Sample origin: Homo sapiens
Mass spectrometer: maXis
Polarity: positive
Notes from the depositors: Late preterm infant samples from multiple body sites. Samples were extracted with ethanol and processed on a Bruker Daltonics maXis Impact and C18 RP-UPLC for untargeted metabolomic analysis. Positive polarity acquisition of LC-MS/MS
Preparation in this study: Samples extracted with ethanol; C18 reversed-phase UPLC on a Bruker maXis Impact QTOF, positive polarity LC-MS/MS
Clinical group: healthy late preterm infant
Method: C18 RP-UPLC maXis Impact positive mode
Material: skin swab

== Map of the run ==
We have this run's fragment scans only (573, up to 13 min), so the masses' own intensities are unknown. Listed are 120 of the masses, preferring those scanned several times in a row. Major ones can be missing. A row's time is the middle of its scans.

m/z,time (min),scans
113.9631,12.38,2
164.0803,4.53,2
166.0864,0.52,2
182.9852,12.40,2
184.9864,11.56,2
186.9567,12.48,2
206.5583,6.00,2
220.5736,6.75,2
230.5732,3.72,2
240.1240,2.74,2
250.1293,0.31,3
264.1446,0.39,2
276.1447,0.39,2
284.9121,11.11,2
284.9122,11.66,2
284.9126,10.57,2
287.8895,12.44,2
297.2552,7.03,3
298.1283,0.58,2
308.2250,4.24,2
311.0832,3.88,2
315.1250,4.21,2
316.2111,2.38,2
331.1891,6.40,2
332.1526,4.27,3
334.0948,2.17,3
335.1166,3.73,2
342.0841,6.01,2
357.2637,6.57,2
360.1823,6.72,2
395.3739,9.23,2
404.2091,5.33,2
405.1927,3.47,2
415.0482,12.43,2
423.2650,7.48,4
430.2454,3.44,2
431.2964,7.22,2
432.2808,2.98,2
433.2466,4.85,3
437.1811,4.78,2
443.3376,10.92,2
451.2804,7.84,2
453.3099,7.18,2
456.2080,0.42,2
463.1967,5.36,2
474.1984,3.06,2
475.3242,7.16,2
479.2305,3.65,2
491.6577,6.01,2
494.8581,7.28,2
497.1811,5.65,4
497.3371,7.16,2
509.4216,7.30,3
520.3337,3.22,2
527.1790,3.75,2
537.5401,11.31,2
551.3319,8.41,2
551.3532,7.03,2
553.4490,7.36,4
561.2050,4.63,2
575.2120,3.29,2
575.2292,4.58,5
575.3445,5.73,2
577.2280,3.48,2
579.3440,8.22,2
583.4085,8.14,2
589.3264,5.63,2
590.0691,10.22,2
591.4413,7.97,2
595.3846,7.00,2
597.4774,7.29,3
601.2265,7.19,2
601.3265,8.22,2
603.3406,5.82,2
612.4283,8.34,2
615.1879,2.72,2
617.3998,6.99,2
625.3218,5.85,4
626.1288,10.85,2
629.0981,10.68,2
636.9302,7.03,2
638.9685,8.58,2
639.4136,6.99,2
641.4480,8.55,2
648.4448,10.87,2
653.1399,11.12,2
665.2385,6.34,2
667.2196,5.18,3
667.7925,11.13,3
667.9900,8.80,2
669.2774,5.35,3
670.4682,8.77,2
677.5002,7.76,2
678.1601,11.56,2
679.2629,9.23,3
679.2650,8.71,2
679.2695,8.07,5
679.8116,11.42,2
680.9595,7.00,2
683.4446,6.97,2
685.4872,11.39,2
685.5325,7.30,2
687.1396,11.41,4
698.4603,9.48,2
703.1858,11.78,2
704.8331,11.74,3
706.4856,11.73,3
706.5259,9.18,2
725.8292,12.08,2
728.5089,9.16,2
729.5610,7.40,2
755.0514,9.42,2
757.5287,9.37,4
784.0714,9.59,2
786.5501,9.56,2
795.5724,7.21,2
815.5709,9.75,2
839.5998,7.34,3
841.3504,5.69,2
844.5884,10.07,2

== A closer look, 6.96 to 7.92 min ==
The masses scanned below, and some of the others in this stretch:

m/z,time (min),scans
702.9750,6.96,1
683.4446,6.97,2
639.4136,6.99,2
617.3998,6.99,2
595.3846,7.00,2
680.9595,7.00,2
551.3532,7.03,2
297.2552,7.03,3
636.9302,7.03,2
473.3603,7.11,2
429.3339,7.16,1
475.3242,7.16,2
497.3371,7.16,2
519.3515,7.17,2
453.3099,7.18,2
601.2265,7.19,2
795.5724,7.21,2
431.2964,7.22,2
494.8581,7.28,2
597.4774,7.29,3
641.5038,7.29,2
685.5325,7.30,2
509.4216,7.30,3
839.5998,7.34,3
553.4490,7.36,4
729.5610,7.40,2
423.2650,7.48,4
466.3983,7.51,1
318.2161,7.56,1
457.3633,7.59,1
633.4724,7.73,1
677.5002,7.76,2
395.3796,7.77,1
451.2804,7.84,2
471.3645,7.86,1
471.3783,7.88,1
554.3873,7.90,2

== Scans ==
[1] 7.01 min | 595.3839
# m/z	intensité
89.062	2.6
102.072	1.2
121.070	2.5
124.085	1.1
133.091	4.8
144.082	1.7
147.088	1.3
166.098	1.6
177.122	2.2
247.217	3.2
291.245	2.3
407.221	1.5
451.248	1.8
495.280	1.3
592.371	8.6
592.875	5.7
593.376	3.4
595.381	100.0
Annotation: Best ion formula, uncertain: C31H56NaO9+. A better scan would help confirm this.

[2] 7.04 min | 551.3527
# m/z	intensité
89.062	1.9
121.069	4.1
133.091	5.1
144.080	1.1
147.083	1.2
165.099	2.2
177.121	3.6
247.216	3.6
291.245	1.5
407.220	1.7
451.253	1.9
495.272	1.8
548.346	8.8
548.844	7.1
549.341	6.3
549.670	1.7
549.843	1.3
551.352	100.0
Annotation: Best ion formula, uncertain: C29H52NaO8+. Another ion of the same compound would help confirm this.

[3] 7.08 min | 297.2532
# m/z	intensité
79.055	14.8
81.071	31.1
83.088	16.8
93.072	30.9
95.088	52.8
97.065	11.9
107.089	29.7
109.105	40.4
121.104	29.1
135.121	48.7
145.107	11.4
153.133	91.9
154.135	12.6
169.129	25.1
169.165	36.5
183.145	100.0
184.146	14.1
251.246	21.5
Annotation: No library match. Formula: undetermined. Mass differences fit CH2O2 to 251.246. Fragments with one fitting formula: 81.071 C6H9+, 79.055 C6H7+.

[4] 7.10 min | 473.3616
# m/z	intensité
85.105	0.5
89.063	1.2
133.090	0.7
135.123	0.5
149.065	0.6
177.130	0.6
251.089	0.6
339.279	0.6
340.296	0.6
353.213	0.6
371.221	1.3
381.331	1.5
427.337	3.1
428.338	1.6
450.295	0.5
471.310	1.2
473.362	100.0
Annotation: Best ion formula, uncertain: C30H49O4+. A better scan would help confirm this.

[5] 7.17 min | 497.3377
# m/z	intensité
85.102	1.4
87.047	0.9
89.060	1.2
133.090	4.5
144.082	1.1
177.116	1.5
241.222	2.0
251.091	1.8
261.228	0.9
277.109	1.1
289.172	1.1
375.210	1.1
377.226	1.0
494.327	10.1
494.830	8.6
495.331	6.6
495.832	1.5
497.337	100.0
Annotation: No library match. Formula: undetermined. Fragments with one fitting formula: 89.060 C4H9O2+, 85.102 C6H13+.

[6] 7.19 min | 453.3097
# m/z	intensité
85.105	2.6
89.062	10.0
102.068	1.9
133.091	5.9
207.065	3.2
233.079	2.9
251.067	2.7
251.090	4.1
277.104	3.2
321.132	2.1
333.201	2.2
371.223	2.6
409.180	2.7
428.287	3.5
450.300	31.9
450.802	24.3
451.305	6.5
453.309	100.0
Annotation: Best ion formula, uncertain: C22H45O9+. The call may need more than this one scan.

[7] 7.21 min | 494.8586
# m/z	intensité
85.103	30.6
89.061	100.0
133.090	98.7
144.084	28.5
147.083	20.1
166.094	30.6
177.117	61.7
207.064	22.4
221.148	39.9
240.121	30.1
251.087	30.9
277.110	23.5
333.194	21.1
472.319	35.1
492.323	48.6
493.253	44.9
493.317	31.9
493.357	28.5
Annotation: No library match. Formula: undetermined. Fragments with one fitting formula: 89.061 C4H9O2+, 85.103 C6H13+. Often a marker: 89.061 (polyethylene glycol unit); isomers are possible.

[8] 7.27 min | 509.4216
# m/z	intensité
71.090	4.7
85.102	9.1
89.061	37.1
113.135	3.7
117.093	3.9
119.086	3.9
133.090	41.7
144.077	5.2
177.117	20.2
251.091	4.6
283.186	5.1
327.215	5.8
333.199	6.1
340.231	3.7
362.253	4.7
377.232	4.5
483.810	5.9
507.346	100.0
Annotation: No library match. Formula: undetermined. Fragments with one fitting formula: 89.061 C4H9O2+, 85.102 C6H13+. Often a marker: 89.061 (polyethylene glycol unit); isomers are possible.

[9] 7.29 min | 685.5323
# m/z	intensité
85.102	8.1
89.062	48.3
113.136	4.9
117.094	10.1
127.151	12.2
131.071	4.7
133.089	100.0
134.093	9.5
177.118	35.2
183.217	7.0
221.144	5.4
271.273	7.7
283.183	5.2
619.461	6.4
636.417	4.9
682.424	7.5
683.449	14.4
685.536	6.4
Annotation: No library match. Formula: undetermined. Fragments with one fitting formula: 89.062 C4H9O2+, 85.102 C6H13+. Often a marker: 89.062 (polyethylene glycol unit); isomers are possible.

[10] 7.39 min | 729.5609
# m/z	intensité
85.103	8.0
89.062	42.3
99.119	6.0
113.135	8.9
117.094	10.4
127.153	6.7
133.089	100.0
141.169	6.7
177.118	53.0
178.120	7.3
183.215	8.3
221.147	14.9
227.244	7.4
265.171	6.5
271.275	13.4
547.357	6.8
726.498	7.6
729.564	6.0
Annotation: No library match. Formula: undetermined. Fragments with one fitting formula: 99.119 C7H15+, 85.103 C6H13+.

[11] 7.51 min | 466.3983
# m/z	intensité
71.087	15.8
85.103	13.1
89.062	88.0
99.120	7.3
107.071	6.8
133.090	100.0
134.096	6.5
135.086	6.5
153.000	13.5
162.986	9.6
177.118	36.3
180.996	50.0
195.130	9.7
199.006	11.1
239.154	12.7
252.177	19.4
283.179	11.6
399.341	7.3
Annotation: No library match. Formula: undetermined. Fragments with one fitting formula: 85.103 C6H13+, 71.087 C5H11+.

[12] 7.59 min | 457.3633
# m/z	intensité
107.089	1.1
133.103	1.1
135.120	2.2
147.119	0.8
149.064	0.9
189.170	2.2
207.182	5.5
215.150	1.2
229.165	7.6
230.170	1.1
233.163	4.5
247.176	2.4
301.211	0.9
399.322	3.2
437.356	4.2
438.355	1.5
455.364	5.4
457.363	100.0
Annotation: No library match. Formula: undetermined. Mass differences fit HF to 437.356.

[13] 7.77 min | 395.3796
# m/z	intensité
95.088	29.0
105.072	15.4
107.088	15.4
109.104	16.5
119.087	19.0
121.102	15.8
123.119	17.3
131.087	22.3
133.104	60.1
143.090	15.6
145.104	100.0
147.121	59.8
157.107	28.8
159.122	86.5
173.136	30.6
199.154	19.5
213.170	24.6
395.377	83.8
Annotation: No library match. Formula: undetermined. Fragments with one fitting formula: 121.102 C9H13+.

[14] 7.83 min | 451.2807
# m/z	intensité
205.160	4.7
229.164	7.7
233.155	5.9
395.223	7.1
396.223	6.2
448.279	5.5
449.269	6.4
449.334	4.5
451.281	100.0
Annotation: Ion formula C27H40NaO4+; adduct and structure open. Another ion of the same compound would help confirm this.

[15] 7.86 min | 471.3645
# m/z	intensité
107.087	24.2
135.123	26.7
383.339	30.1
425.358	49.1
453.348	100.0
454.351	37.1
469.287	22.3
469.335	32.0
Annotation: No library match. Formula: undetermined. Mass differences fit CH2O2 to 425.358. Fragments with one fitting formula: 107.087 C8H11+.

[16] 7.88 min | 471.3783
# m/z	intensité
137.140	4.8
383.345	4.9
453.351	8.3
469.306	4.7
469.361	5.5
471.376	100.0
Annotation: Best ion formula, uncertain: C29H52NaO3+. Another ion of the same compound would help confirm this.

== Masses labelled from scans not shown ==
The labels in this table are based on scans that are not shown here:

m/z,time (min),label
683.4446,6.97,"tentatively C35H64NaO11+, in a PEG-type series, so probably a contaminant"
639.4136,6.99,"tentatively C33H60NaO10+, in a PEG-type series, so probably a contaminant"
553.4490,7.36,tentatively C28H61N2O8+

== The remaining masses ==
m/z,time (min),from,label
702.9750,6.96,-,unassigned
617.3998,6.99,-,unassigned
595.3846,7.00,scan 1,"tentatively C31H56NaO9+, in a PEG-type series, so probably a contaminant"
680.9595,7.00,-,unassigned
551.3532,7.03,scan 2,tentatively C29H52NaO8+
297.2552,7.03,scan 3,unassigned
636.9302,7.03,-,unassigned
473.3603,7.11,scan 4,tentatively C30H49O4+
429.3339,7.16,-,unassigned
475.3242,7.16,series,"likely a PEG-type polymer or detergent, in a series with steps of C2H4O"
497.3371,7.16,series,"likely a PEG-type polymer or detergent, in a series with steps of C2H4O"
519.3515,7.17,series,"likely a PEG-type polymer or detergent, in a series with steps of C2H4O"
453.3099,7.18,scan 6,"tentatively C22H45O9+, in a PEG-type series, so probably a contaminant"
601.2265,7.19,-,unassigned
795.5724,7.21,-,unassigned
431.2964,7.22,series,"likely a PEG-type polymer or detergent, in a series with steps of C2H4O"
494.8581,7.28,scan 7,unassigned
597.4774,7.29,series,"likely a PEG-type polymer or detergent, in a series with steps of C2H4O"
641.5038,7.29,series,"likely a PEG-type polymer or detergent, in a series with steps of C2H4O"
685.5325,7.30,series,"likely a PEG-type polymer or detergent, in a series with steps of C2H4O"
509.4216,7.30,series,"likely a PEG-type polymer or detergent, in a series with steps of C2H4O"
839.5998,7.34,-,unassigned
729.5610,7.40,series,"likely a PEG-type polymer or detergent, in a series with steps of C2H4O"
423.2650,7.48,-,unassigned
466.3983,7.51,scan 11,unassigned
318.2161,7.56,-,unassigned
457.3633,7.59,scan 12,unassigned
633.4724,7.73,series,"likely a PEG-type polymer or detergent, in a series with steps of C2H4O"
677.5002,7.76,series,"likely a PEG-type polymer or detergent, in a series with steps of C2H4O"
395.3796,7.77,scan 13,unassigned
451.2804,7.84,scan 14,probably C27H40NaO4+
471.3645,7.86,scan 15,unassigned
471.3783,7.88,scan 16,tentatively C29H52NaO3+
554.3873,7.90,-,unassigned